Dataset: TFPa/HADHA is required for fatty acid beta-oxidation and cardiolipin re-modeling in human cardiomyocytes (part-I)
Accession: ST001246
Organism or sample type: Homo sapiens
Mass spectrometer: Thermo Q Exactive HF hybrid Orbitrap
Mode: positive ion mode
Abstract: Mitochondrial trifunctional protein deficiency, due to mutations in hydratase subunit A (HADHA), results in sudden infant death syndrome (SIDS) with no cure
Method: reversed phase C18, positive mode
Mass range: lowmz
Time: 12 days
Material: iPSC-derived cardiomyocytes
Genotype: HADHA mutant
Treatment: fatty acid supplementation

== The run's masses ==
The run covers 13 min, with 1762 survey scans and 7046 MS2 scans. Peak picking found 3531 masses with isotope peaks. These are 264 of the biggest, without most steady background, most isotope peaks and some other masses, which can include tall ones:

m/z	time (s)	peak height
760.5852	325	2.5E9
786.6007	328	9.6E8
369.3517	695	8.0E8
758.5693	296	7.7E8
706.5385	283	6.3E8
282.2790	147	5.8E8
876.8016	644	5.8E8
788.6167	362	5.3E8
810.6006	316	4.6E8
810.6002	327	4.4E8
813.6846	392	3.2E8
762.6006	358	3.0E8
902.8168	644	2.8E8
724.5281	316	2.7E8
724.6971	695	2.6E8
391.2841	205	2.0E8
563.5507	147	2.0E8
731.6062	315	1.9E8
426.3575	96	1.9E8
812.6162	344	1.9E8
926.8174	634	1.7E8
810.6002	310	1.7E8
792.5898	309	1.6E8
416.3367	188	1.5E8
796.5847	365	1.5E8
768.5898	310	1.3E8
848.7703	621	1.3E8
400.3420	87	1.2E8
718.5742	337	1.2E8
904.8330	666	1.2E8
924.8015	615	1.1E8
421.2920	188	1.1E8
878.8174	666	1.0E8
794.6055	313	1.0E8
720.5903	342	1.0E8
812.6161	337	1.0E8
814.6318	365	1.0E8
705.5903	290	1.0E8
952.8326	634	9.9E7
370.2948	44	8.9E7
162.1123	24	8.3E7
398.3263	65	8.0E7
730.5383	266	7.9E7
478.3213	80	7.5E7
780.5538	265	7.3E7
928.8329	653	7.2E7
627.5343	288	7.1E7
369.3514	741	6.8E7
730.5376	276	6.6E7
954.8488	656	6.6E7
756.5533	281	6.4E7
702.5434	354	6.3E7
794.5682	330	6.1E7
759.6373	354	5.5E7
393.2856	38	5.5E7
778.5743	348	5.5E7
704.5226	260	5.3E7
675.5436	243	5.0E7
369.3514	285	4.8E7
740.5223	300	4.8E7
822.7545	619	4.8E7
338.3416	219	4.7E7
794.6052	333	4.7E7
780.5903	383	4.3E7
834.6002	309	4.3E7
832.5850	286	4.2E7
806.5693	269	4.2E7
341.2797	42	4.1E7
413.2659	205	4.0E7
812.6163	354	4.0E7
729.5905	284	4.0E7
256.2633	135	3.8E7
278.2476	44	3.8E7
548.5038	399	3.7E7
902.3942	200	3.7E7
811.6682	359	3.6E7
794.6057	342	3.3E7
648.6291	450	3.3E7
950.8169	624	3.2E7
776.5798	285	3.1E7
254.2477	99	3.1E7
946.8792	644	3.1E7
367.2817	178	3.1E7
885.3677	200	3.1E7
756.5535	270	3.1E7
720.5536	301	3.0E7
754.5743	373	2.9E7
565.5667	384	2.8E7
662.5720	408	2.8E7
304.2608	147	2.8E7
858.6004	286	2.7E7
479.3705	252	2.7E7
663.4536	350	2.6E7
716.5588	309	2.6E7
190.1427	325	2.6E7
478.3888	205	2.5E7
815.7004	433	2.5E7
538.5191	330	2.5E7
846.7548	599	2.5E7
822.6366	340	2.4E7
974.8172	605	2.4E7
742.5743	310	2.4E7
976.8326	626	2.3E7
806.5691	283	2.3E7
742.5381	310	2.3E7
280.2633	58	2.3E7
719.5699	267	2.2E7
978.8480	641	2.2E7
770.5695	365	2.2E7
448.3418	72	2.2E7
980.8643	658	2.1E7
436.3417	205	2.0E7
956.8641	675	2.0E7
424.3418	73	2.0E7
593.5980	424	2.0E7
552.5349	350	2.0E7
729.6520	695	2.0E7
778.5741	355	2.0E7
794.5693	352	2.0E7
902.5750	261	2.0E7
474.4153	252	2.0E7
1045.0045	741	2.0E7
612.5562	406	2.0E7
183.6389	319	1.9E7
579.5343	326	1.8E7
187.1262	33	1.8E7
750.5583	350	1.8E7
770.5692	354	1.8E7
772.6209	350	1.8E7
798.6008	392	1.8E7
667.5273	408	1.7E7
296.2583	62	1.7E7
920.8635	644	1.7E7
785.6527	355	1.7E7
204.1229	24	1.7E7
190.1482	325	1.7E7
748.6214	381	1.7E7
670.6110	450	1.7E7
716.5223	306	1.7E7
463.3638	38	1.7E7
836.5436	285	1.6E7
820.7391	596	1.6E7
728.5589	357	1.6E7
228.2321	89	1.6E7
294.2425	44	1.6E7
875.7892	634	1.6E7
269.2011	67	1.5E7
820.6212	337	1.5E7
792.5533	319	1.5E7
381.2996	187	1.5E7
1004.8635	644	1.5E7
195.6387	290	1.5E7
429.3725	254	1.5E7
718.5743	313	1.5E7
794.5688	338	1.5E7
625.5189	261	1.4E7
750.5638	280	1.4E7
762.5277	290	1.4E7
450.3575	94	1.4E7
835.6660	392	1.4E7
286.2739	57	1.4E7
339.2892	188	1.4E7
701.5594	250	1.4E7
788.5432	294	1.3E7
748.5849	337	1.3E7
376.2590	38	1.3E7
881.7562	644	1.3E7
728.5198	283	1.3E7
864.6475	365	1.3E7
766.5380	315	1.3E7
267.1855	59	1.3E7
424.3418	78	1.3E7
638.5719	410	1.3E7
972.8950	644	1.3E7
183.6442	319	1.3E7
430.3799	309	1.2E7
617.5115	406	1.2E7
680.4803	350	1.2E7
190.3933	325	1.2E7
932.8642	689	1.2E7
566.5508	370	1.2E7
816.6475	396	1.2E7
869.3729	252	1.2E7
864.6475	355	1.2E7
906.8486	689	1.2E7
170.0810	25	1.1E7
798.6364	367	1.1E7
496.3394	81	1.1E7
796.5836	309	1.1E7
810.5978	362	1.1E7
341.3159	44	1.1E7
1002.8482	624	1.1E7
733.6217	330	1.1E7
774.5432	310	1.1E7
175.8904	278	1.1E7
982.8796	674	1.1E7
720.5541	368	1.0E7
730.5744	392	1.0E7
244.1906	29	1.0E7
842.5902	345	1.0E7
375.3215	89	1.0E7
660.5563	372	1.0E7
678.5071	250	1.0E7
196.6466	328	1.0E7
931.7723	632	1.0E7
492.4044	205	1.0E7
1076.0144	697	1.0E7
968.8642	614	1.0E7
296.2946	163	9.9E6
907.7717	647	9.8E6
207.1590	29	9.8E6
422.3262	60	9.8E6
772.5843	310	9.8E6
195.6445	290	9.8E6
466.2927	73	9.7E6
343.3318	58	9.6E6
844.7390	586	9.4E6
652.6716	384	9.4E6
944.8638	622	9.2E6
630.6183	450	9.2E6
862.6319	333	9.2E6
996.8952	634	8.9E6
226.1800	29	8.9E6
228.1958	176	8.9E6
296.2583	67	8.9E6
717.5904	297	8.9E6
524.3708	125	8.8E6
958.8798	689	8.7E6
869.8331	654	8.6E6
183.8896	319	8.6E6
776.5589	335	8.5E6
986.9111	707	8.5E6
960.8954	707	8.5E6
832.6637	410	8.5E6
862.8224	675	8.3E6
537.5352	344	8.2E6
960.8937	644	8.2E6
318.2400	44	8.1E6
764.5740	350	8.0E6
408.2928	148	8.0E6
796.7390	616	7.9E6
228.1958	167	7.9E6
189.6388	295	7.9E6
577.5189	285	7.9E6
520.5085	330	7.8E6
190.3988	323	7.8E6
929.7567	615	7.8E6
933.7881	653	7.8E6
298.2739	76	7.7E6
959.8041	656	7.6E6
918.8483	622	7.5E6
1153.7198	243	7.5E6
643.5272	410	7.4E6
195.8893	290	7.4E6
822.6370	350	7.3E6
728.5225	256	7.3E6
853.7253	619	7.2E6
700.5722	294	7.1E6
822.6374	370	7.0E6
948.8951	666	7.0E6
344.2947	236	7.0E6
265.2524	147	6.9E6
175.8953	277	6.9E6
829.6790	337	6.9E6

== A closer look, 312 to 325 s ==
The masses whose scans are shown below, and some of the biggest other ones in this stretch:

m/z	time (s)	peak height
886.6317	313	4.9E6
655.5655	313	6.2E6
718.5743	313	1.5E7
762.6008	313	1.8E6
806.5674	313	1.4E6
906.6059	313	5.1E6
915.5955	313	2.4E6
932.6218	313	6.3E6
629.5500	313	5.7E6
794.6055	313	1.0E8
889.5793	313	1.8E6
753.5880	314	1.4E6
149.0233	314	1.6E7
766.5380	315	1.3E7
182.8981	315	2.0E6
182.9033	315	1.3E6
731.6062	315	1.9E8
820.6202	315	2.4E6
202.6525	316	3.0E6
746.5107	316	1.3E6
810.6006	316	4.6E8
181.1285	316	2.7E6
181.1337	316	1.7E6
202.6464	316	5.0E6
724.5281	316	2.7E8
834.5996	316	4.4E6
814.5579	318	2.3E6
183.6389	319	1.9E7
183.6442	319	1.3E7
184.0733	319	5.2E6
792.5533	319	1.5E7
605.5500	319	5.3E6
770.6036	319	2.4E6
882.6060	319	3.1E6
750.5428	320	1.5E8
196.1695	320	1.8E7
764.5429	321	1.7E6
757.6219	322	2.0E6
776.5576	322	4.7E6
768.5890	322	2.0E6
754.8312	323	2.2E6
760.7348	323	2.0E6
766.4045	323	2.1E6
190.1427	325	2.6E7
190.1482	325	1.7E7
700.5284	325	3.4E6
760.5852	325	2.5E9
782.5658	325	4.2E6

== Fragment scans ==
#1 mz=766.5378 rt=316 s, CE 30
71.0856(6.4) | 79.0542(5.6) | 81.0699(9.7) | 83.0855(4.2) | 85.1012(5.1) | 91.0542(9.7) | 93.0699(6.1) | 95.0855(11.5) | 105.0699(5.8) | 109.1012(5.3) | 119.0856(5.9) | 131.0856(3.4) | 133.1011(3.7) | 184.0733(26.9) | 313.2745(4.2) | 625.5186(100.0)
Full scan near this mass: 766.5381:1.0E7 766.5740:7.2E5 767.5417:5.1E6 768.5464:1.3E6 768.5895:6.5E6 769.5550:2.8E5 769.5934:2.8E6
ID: Ion formula C43H77NO8P+; adduct and structure open. Likely class: Glycerophospholipids.
Fragment ions: 71.0856 = C5H11+; 79.0542 = C6H7+; 81.0699 = C6H9+; 83.0855 = C6H11+; 85.1012 = C6H13+; 91.0542 = C7H7+; 93.0699 = C7H9+; 95.0855 = C7H11+; 105.0699 = C8H9+; 109.1012 = C8H13+; 119.0856 = C9H11+; 184.0733 = C5H15NO4P+; 313.2745 = C19H37O3+; 625.5186 = C41H69O4+ loss of C2H8NO4P

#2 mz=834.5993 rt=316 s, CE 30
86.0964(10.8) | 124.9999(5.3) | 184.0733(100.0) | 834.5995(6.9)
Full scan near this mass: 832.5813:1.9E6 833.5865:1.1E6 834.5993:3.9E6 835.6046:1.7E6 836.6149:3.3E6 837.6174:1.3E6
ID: C48H85NO8P+; most likely C48H84NO8P as [M+H]+. No structure assigned. Likely class: Glycerophospholipids.
Fragment ions: 86.0964 = C5H12N+; 124.9999 = C2H6O4P+; 184.0733 = C5H15NO4P+; 834.5995 = C48H85NO8P+ (precursor)

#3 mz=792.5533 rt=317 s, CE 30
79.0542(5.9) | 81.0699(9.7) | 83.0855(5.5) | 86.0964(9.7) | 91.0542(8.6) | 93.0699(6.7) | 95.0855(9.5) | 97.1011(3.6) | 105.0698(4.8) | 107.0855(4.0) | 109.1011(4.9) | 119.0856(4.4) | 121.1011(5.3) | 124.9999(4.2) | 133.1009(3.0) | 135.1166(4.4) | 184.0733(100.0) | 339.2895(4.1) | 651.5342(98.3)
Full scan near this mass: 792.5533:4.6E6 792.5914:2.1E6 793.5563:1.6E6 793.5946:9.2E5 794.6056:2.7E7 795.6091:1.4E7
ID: Ion formula C45H79NO8P+; adduct and structure open. Likely class: Glycerophospholipids.
Fragment ions: 79.0542 = C6H7+; 81.0699 = C6H9+; 83.0855 = C6H11+; 86.0964 = C5H12N+; 91.0542 = C7H7+; 93.0699 = C7H9+; 95.0855 = C7H11+; 105.0698 = C8H9+; 109.1011 = C8H13+; 119.0856 = C9H11+; 121.1011 = C9H13+; 124.9999 = C2H6O4P+; 135.1166 = C10H15+; 184.0733 = C5H15NO4P+; 339.2895 = C21H39O3+; 651.5342 = C43H71O4+ loss of C2H8NO4P

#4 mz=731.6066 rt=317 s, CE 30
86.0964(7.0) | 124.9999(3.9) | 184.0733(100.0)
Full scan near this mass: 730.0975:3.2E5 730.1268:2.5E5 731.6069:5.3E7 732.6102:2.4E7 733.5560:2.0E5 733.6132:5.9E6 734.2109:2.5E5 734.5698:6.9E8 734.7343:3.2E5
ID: Ion formula C41H84N2O6P+; adduct and structure open.
Fragment ions: 86.0964 = C5H12N+; 184.0733 = C5H15NO4P+

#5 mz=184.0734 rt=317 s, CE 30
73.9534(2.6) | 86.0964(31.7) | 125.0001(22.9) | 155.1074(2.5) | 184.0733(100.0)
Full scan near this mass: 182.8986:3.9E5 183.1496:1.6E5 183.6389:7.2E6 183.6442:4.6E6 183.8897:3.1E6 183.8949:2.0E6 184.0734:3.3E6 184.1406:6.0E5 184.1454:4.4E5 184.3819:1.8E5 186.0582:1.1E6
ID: Ion formula C5H15NO4P+; adduct and structure open. May be an in-source fragment.
Fragment ions: 86.0964 = C5H12N+ loss of H3PO4; 125.0001 = C2H6O4P+ loss of C3H9N; 184.0733 = C5H15NO4P+ (precursor)

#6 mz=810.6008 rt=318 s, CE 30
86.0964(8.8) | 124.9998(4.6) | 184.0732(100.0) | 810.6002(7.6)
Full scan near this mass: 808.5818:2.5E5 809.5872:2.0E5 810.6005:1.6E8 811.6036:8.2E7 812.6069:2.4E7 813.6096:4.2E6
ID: C46H85NO8P+; most likely C46H84NO8P as [M+H]+. No structure assigned. Likely class: Glycerophospholipids.
Fragment ions: 86.0964 = C5H12N+; 124.9998 = C2H6O4P+; 184.0732 = C5H15NO4P+; 810.6002 = C46H85NO8P+ (precursor)

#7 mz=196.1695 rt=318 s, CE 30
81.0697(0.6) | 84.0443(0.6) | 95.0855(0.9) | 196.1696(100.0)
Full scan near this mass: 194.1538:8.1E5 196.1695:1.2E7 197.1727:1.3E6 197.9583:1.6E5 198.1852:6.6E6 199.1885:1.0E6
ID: Ion formula C12H22NO+; adduct and structure open.
Fragment ions: 81.0697 = C6H9+ loss of C6H13NO; 84.0443 = C4H6NO+ loss of C8H16; 95.0855 = C7H11+ loss of C5H11NO; 196.1696 = C12H22NO+ (precursor)

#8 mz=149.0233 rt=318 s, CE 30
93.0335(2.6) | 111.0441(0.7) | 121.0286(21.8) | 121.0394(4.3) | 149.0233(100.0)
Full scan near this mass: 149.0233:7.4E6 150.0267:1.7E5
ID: Ion formula C8H5O3+; adduct and structure open.
Fragment ions: 93.0335 = C6H5O+ loss of C2O2; 121.0286 = C7H5O2+ loss of CO; 149.0233 = C8H5O3+ (precursor)

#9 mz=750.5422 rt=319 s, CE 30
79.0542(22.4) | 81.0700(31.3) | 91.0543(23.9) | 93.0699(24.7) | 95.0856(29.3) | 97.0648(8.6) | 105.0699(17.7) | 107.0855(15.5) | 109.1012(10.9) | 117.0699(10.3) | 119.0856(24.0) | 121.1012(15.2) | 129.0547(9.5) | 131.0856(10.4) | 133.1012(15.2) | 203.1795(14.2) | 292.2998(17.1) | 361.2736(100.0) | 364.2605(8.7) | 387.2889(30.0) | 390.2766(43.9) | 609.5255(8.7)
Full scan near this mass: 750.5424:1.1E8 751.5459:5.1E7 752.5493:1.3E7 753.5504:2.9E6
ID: [M+H]+ of PE O-38:6, C43H76NO7P.
Fragment ions: 79.0542 = C6H7+; 81.0700 = C6H9+; 91.0543 = C7H7+; 93.0699 = C7H9+; 95.0856 = C7H11+; 97.0648 = C6H9O+; 105.0699 = C8H9+; 107.0855 = C8H11+; 109.1012 = C8H13+; 117.0699 = C9H9+; 119.0856 = C9H11+; 121.1012 = C9H13+; 129.0547 = C6H9O3+; 131.0856 = C10H11+; 133.1012 = C10H13+; 203.1795 = C15H23+; 292.2998 = C20H38N+; 361.2736 = C23H37O3+; 364.2605 = C18H39NO4P+; 387.2889 = C25H39O3+; 390.2766 = C20H41NO4P+; 609.5255 = C41H69O3+ loss of C2H8NO4P

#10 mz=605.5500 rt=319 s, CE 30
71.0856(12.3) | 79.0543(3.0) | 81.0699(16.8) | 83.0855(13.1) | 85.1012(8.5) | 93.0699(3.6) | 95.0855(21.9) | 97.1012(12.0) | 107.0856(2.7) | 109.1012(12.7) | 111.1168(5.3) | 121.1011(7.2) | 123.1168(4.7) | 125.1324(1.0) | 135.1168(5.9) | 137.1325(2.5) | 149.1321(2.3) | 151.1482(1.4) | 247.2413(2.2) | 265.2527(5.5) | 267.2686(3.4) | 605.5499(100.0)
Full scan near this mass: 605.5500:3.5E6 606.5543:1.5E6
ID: Ion formula C39H73O4+; adduct and structure open. Likely class: Glycerolipids.
Fragment ions: 71.0856 = C5H11+; 79.0543 = C6H7+; 81.0699 = C6H9+; 83.0855 = C6H11+; 85.1012 = C6H13+; 93.0699 = C7H9+; 95.0855 = C7H11+; 97.1012 = C7H13+; 107.0856 = C8H11+; 109.1012 = C8H13+; 111.1168 = C8H15+; 121.1011 = C9H13+; 123.1168 = C9H15+; 125.1324 = C9H17+; 135.1168 = C10H15+; 137.1325 = C10H17+; 149.1321 = C11H17+; 151.1482 = C11H19+; 247.2413 = C18H31+; 265.2527 = C18H33O+; 267.2686 = C18H35O+; 605.5499 = C39H73O4+ (precursor)

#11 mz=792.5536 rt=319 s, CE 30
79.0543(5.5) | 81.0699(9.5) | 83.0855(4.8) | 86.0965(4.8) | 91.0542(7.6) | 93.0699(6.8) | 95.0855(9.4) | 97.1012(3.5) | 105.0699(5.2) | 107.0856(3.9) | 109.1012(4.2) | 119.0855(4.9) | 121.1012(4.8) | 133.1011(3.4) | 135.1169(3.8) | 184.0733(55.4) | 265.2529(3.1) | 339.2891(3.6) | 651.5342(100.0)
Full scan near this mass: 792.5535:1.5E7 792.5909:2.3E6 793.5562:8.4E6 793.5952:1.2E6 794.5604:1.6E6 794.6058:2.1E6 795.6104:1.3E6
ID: Ion formula C45H79NO8P+; adduct and structure open. Likely class: Glycerophospholipids.
Fragment ions: 79.0543 = C6H7+; 81.0699 = C6H9+; 83.0855 = C6H11+; 86.0965 = C5H12N+; 91.0542 = C7H7+; 93.0699 = C7H9+; 95.0855 = C7H11+; 105.0699 = C8H9+; 109.1012 = C8H13+; 119.0855 = C9H11+; 121.1012 = C9H13+; 184.0733 = C5H15NO4P+; 651.5342 = C43H71O4+ loss of C2H8NO4P

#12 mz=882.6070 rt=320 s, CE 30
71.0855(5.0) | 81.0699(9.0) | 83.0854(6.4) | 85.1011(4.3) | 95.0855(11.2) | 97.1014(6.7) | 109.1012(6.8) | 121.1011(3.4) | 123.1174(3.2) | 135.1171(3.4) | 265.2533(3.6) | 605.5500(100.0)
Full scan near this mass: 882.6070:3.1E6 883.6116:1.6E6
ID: phosphatidylinositol; PI 36:1; C45H85O13P; [M+NH4]+. Only the total of carbons and double bonds is known.
Fragment ions: 71.0855 = C5H11+; 81.0699 = C6H9+; 83.0854 = C6H11+; 85.1011 = C6H13+; 95.0855 = C7H11+; 97.1014 = C7H13+; 109.1012 = C8H13+; 605.5500 = C39H73O4+

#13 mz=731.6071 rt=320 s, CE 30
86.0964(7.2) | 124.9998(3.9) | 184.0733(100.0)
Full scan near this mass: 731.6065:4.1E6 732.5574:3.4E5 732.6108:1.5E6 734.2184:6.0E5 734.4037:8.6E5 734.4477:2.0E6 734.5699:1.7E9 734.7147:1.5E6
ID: Ion formula C41H84N2O6P+; adduct and structure open.
Fragment ions: 86.0964 = C5H12N+; 184.0733 = C5H15NO4P+

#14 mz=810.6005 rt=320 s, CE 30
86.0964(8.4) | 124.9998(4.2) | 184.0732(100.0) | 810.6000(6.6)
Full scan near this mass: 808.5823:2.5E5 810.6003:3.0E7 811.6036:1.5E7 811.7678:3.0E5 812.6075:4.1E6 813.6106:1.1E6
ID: C46H85NO8P+; most likely C46H84NO8P as [M+H]+. No structure assigned. Likely class: Glycerophospholipids.
Fragment ions: 86.0964 = C5H12N+; 124.9998 = C2H6O4P+; 184.0732 = C5H15NO4P+; 810.6000 = C46H85NO8P+ (precursor)

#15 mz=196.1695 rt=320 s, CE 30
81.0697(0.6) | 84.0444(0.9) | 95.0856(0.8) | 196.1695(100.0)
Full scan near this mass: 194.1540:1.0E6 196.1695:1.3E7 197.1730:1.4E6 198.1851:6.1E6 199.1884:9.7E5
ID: Ion formula C12H22NO+; adduct and structure open.
Fragment ions: 81.0697 = C6H9+ loss of C6H13NO; 84.0444 = C4H6NO+ loss of C8H16; 95.0856 = C7H11+ loss of C5H11NO; 196.1695 = C12H22NO+ (precursor)

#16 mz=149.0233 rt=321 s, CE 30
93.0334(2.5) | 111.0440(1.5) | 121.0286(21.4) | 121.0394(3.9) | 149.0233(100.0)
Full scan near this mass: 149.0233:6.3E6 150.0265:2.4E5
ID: Ion formula C8H5O3+; adduct and structure open. May be an in-source fragment.
Fragment ions: 93.0334 = C6H5O+ loss of C2O2; 121.0286 = C7H5O2+ loss of CO; 149.0233 = C8H5O3+ (precursor)

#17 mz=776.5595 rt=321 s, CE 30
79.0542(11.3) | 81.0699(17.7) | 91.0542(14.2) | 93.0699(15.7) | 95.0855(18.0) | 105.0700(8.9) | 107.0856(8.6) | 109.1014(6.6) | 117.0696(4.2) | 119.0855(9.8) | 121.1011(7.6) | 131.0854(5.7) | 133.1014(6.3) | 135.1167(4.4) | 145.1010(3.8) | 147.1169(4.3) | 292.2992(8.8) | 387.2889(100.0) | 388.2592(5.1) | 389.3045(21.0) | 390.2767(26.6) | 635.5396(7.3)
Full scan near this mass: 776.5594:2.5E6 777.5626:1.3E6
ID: C45H79NO7P+; most likely C45H78NO7P as [M+H]+. No structure assigned. Likely class: Glycerophospholipids.
Fragment ions: 79.0542 = C6H7+; 81.0699 = C6H9+; 91.0542 = C7H7+; 93.0699 = C7H9+; 95.0855 = C7H11+; 105.0700 = C8H9+; 107.0856 = C8H11+; 109.1014 = C8H13+; 117.0696 = C9H9+; 119.0855 = C9H11+; 121.1011 = C9H13+; 131.0854 = C10H11+; 133.1014 = C10H13+; 135.1167 = C10H15+; 147.1169 = C11H15+; 292.2992 = C20H38N+; 387.2889 = C25H39O3+; 389.3045 = C25H41O3+; 390.2767 = C20H41NO4P+; 635.5396 = C43H71O3+ loss of C2H8NO4P

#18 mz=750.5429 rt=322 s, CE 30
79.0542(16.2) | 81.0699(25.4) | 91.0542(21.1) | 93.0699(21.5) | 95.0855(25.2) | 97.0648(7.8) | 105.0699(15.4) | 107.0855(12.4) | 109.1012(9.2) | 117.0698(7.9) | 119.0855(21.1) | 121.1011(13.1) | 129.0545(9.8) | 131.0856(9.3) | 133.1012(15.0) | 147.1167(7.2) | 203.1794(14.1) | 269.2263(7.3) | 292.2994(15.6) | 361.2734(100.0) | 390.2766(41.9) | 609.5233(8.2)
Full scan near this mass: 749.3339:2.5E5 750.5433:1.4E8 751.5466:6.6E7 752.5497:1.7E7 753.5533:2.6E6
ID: [M+H]+ of PE O-38:6, C43H76NO7P.
Fragment ions: 79.0542 = C6H7+; 81.0699 = C6H9+; 91.0542 = C7H7+; 93.0699 = C7H9+; 95.0855 = C7H11+; 97.0648 = C6H9O+; 105.0699 = C8H9+; 107.0855 = C8H11+; 109.1012 = C8H13+; 117.0698 = C9H9+; 119.0855 = C9H11+; 121.1011 = C9H13+; 129.0545 = C6H9O3+; 131.0856 = C10H11+; 133.1012 = C10H13+; 147.1167 = C11H15+; 203.1794 = C15H23+; 269.2263 = C20H29+; 292.2994 = C20H38N+; 361.2734 = C23H37O3+; 390.2766 = C20H41NO4P+; 609.5233 = C41H69O3+ loss of C2H8NO4P

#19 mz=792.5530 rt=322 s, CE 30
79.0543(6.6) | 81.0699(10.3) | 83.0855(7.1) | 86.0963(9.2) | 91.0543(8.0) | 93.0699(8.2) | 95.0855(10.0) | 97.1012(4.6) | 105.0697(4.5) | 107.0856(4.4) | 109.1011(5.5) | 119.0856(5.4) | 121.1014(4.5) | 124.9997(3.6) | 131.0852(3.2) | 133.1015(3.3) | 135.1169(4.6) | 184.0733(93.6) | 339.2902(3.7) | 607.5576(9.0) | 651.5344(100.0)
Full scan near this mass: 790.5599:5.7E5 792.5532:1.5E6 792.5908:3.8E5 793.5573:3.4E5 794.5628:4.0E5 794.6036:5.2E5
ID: Ion formula C45H79NO8P+; adduct and structure open. Likely class: Glycerophospholipids.
Fragment ions: 79.0543 = C6H7+; 81.0699 = C6H9+; 83.0855 = C6H11+; 86.0963 = C5H12N+; 91.0543 = C7H7+; 93.0699 = C7H9+; 95.0855 = C7H11+; 97.1012 = C7H13+; 105.0697 = C8H9+; 107.0856 = C8H11+; 109.1011 = C8H13+; 119.0856 = C9H11+; 121.1014 = C9H13+; 135.1169 = C10H15+; 184.0733 = C5H15NO4P+; 651.5344 = C43H71O4+ loss of C2H8NO4P

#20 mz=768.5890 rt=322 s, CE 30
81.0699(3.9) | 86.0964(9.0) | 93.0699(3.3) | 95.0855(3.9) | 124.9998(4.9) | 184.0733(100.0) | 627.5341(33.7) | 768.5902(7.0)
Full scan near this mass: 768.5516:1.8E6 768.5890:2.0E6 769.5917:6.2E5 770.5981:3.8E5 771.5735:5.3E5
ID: ether phosphatidylcholine; PC O-36:4; C44H82NO7P; [M+H]+.
Fragment ions: 86.0964 = C5H12N+; 124.9998 = C2H6O4P+; 184.0733 = C5H15NO4P+; 627.5341 = C41H71O4+; 768.5902 = C44H83NO7P+ (precursor)

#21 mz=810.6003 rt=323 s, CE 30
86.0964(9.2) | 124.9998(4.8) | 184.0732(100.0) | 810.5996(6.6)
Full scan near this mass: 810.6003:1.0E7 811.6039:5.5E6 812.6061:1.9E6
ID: C46H85NO8P+; most likely C46H84NO8P as [M+H]+. No structure assigned.
Fragment ions: 86.0964 = C5H12N+; 124.9998 = C2H6O4P+; 184.0732 = C5H15NO4P+; 810.5996 = C46H85NO8P+ (precursor)

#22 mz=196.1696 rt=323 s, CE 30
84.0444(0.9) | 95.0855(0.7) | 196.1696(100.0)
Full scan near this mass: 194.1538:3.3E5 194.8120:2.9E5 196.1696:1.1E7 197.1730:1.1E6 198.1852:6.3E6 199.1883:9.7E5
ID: Ion formula C12H22NO+; adduct and structure open.
Fragment ions: 84.0444 = C4H6NO+ loss of C8H16; 95.0855 = C7H11+ loss of C5H11NO; 196.1696 = C12H22NO+ (precursor)

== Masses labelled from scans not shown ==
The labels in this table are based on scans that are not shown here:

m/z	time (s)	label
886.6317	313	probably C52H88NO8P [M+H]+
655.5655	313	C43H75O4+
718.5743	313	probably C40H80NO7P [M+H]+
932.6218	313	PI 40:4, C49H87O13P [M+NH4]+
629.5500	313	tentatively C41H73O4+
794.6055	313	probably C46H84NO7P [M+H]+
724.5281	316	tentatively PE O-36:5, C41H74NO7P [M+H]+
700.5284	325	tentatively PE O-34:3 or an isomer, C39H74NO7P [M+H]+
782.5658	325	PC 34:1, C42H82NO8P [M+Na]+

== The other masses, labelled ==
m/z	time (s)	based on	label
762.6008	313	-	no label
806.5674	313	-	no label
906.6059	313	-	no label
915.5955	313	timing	probably [M+H]+ of the molecule that gives 932.6218 (PI 40:4)
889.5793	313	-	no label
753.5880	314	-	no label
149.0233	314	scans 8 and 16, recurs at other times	C8H5O3+ (perhaps background, or a peak's tail)
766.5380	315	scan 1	C43H77NO8P+
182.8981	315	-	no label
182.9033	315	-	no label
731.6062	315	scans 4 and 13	C41H84N2O6P+
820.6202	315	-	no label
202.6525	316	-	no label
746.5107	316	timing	probably [M+Na]+ of the molecule that gives 724.5281 (tentatively PE O-36:5)
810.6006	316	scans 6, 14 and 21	probably C46H84NO8P [M+H]+
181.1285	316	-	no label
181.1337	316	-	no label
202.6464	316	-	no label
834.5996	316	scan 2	probably C48H84NO8P [M+H]+
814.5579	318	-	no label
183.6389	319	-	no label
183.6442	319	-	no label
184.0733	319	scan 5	C5H15NO4P+
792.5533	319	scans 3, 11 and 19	C45H79NO8P+
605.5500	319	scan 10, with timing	C39H73O4+, probably an in-source fragment of the molecule that gives 882.6060 (PI 36:1)
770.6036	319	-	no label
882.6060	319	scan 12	PI 36:1, C45H85O13P [M+NH4]+
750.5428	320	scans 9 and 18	PE O-38:6, C43H76NO7P [M+H]+
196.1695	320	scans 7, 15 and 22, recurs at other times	C12H22NO+ (perhaps background, or a peak's tail)
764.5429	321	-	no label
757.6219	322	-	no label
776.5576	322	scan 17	probably C45H78NO7P [M+H]+
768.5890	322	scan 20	PC O-36:4, C44H82NO7P [M+H]+
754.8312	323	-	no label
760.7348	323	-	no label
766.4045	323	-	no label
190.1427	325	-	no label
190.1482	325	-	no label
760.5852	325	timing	probably [M+H]+ of the molecule that gives 782.5658 (PC 34:1)

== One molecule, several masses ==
- At 313 s, 2 masses probably come from one molecule, PI 40:4 (C49H87O13P): 932.6218 [M+NH4]+ and 915.5955 [M+H]+.
- At 316 s, 2 masses probably come from one molecule, tentatively PE O-36:5 (C41H74NO7P): 724.5281 [M+H]+ and 746.5107 [M+Na]+.
- At 319 s, 2 masses probably come from one molecule, PI 36:1 (C45H85O13P): 882.6060 [M+NH4]+ and 605.5500 fragment.
- At 325 s, 2 masses probably come from one molecule, PC 34:1 (C42H82NO8P): 782.5658 [M+Na]+ and 760.5852 [M+H]+.